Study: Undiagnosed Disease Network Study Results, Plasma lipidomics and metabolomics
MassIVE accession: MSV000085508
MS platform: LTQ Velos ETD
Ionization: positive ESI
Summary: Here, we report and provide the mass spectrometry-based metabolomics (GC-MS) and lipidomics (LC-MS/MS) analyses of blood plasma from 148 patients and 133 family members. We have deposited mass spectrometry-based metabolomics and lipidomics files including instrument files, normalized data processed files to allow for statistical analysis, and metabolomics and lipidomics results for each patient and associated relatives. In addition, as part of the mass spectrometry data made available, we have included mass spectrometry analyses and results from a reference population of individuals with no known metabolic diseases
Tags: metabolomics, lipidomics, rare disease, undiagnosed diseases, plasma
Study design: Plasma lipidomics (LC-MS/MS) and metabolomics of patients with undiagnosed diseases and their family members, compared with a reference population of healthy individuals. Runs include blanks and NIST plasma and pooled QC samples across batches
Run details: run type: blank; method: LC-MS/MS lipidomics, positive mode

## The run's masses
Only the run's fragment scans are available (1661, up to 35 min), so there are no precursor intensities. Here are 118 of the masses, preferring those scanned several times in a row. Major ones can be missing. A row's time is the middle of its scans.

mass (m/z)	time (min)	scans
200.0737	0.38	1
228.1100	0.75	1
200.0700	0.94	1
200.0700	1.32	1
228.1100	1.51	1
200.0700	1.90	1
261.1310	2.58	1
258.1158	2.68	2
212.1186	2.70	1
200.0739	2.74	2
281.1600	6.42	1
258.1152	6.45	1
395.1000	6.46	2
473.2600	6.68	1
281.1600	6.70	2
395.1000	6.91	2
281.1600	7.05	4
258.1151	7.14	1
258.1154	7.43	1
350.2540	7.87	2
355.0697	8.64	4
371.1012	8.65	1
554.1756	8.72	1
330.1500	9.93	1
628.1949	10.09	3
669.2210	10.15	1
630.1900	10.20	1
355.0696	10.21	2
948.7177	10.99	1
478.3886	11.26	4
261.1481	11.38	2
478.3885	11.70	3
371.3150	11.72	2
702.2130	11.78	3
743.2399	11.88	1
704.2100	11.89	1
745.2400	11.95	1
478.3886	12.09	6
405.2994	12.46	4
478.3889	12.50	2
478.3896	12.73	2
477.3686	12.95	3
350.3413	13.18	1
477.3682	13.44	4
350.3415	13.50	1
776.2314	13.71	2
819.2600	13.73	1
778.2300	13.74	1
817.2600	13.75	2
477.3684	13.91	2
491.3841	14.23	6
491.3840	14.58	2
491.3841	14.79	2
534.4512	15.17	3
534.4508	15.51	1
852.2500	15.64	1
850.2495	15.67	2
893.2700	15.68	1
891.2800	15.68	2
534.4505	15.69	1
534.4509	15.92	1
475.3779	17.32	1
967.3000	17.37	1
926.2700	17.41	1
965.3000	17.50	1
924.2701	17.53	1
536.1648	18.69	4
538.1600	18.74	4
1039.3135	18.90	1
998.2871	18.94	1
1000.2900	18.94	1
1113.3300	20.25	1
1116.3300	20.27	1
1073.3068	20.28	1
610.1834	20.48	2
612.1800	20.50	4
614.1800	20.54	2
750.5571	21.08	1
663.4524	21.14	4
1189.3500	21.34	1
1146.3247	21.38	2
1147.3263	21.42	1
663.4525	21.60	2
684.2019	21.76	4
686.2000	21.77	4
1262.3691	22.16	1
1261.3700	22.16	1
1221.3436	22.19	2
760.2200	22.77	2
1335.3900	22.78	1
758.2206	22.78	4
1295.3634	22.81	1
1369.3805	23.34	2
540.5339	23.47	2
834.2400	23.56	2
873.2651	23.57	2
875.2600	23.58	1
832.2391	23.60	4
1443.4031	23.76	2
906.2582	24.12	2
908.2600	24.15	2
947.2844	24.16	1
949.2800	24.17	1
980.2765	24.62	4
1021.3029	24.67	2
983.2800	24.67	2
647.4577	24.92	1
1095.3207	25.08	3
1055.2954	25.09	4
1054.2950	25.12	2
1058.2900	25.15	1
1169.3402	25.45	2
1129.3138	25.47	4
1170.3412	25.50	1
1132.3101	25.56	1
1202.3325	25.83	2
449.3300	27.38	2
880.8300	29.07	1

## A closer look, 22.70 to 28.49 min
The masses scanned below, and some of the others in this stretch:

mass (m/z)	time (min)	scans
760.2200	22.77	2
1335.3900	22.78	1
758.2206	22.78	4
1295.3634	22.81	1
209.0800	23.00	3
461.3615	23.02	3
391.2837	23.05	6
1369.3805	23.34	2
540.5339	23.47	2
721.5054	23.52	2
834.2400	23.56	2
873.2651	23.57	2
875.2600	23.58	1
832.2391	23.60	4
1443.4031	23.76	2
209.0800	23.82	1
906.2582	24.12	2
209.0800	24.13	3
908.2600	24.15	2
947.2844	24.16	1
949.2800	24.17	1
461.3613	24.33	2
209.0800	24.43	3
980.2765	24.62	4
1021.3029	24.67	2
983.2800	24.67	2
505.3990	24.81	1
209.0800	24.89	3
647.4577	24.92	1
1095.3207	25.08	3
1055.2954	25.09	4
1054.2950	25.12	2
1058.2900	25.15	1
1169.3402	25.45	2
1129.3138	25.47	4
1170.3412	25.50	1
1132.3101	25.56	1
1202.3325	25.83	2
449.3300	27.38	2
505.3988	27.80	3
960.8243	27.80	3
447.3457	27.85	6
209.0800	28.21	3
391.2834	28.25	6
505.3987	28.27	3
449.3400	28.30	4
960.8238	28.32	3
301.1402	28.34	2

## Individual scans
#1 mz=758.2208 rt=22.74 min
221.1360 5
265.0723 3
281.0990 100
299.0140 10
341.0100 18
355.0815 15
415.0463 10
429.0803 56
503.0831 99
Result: Reads as siloxane background ion. This scan alone may not settle the call.

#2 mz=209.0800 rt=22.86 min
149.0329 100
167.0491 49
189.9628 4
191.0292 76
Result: Tentative composition C11H13O4+. This scan alone may not settle the call. Much of the strong signal is not assigned to this ion.

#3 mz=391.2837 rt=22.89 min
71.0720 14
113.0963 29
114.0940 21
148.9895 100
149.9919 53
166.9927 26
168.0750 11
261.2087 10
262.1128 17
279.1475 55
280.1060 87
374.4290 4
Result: Tentative composition C24H39O4+. This scan alone may not settle the call. Much of the strong signal is not assigned to this ion.

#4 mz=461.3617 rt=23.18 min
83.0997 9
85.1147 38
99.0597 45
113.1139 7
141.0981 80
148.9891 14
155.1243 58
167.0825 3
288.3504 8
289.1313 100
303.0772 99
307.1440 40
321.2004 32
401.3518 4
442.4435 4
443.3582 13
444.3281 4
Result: Composition C29H49O4+; not identified further. This scan alone may not settle the call. Much of the strong signal is not assigned to this ion.

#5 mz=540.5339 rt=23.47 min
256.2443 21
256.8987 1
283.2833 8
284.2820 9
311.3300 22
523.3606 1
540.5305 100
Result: Tentative composition C34H70NO3+.

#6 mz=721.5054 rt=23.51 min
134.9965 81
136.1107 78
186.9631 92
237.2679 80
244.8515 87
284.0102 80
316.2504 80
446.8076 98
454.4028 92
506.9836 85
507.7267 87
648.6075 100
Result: Tentative composition C38H74O10P+. This scan alone may not settle the call.

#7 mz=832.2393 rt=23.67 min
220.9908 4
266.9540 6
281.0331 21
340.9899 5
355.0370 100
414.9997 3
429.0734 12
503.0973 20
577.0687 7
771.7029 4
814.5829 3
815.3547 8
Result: Reads as siloxane background ion. This scan alone may not settle the call.

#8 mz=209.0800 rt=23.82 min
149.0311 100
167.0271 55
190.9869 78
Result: Tentative composition C11H13O4+. This scan alone may not settle the call. Much of the strong signal is not assigned to this ion.

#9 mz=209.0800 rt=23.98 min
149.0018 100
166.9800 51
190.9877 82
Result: Probably not a sample metabolite as such: calcium adduct ion, CaC5H17N2O4+.

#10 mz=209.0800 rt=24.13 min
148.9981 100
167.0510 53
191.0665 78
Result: Tentative composition C11H13O4+. Much of the strong signal is not assigned to this ion.

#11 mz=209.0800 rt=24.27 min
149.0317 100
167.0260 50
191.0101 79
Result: Tentative composition C11H13O4+. This scan alone may not settle the call. Much of the strong signal is not assigned to this ion.

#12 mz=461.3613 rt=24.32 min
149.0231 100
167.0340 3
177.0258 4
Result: Likely formula C29H48O4 ([M+H]+, ion C29H49O4+). Likely class: Benzene and substituted derivatives. This scan alone may not settle the call.
Possible structures for C29H48O4 [M+H]+ (probability): 1-O-decyl 2-O-undecyl benzene-1,2-dicarboxylate, CCCCCCCCCCCOC(=O)c1ccccc1C(=O)OCCCCCCCCCC (21%) | 2-henicosoxycarbonylbenzoic acid, CCCCCCCCCCCCCCCCCCCCCOC(=O)c1ccccc1C(=O)O (10%) | not listed (69%)
Peaks: 149.0231 = C8H5O3+

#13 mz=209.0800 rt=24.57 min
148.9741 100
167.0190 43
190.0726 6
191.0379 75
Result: Tentative composition C11H13O4+. This scan alone may not settle the call. Much of the strong signal is not assigned to this ion.

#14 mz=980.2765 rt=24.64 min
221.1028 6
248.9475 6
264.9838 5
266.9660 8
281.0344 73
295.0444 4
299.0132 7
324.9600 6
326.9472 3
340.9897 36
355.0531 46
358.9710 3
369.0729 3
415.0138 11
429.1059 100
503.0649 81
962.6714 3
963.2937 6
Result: Reads as siloxane background ion. This scan alone may not settle the call.

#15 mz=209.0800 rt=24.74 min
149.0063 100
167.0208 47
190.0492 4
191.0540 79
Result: Tentative composition C11H13O4+. This scan alone may not settle the call. Much of the strong signal is not assigned to this ion.

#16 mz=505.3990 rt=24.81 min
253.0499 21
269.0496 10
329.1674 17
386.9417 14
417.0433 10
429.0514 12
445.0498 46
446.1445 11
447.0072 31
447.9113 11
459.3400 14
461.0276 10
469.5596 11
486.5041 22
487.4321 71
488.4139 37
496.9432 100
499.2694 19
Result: Tentative composition C30H53N2O4+. This scan alone may not settle the call. Much of the strong signal is not assigned to this ion.

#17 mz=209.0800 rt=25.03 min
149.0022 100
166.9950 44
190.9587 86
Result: Tentative composition C11H13O4+. This scan alone may not settle the call. Much of the strong signal is not assigned to this ion.

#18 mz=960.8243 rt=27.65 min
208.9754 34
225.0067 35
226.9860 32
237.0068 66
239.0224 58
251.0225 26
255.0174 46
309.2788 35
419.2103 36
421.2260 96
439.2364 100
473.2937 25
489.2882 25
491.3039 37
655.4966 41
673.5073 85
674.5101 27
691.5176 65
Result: No formula scored well. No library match.

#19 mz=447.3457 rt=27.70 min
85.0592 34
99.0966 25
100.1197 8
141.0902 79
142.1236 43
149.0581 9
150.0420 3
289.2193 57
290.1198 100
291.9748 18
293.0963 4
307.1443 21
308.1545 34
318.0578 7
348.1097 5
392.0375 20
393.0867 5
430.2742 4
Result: Tentative composition C28H47O4+. Much of the strong signal is not assigned to this ion.

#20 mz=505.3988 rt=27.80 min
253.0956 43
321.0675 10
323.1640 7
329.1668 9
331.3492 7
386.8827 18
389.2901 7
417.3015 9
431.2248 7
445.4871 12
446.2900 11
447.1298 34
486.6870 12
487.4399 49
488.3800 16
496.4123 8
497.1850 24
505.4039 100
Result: Tentative composition C30H53N2O4+. This scan alone may not settle the call.

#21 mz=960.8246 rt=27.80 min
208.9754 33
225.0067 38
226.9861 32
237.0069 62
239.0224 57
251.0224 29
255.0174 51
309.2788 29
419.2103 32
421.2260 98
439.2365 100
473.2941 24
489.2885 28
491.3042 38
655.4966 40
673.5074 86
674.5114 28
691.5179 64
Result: No formula scored well. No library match.

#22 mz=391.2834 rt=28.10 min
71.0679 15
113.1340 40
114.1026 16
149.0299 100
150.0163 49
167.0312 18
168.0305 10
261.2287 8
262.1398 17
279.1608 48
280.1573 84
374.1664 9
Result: Likely formula C24H38O4 ([M+H]+, ion C24H39O4+). Much of the strong signal is not assigned to this ion.

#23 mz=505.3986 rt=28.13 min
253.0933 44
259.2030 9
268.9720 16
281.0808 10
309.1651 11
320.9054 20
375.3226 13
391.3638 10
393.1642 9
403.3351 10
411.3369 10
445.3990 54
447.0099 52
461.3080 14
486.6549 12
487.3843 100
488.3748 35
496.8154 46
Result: Tentative composition C30H53N2O4+.

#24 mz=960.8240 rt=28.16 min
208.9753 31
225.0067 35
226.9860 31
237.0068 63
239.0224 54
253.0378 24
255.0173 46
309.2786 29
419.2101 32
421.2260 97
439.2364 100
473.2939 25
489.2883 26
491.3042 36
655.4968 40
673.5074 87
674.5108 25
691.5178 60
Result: No formula scored well. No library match.

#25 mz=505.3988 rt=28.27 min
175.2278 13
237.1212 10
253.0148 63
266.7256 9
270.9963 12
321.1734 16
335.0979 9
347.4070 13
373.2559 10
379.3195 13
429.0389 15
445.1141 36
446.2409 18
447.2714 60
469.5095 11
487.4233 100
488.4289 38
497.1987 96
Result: Tentative composition C30H53N2O4+. This scan alone may not settle the call.

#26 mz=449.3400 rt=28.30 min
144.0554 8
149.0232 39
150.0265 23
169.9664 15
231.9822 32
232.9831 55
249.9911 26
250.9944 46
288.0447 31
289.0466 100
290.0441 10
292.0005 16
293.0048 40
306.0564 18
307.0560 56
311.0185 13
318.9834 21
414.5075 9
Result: Tentative composition C26H45N2O4+. This scan alone may not settle the call. Much of the strong signal is not assigned to this ion.

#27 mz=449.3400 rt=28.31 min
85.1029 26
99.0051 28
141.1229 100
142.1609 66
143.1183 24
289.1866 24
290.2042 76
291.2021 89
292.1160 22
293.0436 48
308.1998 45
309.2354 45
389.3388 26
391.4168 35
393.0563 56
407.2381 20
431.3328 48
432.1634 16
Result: Tentative composition C26H45N2O4+. This scan alone may not settle the call. Much of the strong signal is not assigned to this ion.

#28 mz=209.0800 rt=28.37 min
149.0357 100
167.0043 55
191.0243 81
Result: Probably not a sample metabolite as such: calcium adduct ion, CaC5H17N2O4+.

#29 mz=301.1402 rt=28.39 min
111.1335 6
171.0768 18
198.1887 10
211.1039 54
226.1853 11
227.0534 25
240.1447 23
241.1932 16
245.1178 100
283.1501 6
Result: Tentative composition C16H22NaO4+. This scan alone may not settle the call.

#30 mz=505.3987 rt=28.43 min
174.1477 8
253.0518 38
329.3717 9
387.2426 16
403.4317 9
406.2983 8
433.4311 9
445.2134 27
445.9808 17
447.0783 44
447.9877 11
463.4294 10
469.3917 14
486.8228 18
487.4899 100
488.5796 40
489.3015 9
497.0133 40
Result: Tentative composition C30H53N2O4+. This scan alone may not settle the call. Much of the strong signal is not assigned to this ion.

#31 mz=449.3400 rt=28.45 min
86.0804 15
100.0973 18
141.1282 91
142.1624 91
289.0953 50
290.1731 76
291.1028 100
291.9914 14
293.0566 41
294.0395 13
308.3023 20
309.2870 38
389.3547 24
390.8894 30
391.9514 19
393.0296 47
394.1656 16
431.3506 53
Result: By mass alone: 141.1282 C9H17O+. No formula scored well. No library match.

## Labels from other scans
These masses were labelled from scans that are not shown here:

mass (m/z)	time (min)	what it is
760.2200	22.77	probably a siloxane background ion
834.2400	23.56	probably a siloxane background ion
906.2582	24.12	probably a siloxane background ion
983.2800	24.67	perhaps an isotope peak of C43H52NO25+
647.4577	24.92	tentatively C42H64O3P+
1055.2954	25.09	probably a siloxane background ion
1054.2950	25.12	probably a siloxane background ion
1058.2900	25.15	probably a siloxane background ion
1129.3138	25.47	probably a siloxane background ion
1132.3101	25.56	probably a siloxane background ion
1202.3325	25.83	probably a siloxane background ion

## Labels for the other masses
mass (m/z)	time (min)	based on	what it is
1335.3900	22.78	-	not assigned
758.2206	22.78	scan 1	probably a siloxane background ion
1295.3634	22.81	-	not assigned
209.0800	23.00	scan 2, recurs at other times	tentatively C11H13O4+ (the spectrum may be mixed) (perhaps background, or a peak's tail)
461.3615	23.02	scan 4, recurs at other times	probably C29H49O4+ (the spectrum may be mixed) (perhaps background, or a peak's tail)
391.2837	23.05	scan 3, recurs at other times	tentatively C24H39O4+ (the spectrum may be mixed) (perhaps background, or a peak's tail)
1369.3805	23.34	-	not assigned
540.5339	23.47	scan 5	tentatively C34H70NO3+
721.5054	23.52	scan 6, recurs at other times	tentatively C38H74O10P+ (perhaps background, or a peak's tail)
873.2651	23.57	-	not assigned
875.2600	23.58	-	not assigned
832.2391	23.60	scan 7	probably a siloxane background ion
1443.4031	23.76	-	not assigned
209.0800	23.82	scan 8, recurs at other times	tentatively C11H13O4+ (the spectrum may be mixed) (perhaps background, or a peak's tail)
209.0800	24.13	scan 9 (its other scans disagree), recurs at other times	probably a calcium adduct ion (perhaps background, or a peak's tail)
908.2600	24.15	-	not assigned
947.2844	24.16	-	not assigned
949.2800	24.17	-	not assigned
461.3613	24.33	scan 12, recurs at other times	probably C29H48O4 [M+H]+ (perhaps background, or a peak's tail)
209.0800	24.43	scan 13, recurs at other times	tentatively C11H13O4+ (the spectrum may be mixed) (perhaps background, or a peak's tail)
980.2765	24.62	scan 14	probably a siloxane background ion
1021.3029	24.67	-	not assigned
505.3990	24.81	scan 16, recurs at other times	tentatively C30H53N2O4+ (the spectrum may be mixed) (perhaps background, or a peak's tail)
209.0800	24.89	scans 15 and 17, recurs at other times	tentatively C11H13O4+ (the spectrum may be mixed) (perhaps background, or a peak's tail)
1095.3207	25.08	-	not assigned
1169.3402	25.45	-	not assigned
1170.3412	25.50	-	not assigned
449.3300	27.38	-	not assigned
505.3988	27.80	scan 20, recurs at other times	tentatively C30H53N2O4+ (perhaps background, or a peak's tail)
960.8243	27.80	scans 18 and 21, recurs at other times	not assigned (perhaps background, or a peak's tail)
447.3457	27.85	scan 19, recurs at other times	tentatively C28H47O4+ (the spectrum may be mixed) (perhaps background, or a peak's tail)
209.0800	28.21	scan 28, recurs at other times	probably a calcium adduct ion (perhaps background, or a peak's tail)
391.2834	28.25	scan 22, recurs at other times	probably C24H38O4 [M+H]+ (the spectrum may be mixed) (perhaps background, or a peak's tail)
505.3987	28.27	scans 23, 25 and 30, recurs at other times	tentatively C30H53N2O4+ (perhaps background, or a peak's tail)
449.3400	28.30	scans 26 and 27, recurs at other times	tentatively C26H45N2O4+ (the spectrum may be mixed) (perhaps background, or a peak's tail)
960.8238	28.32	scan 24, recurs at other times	not assigned (perhaps background, or a peak's tail)
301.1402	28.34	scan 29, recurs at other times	tentatively C16H22NaO4+ (perhaps background, or a peak's tail)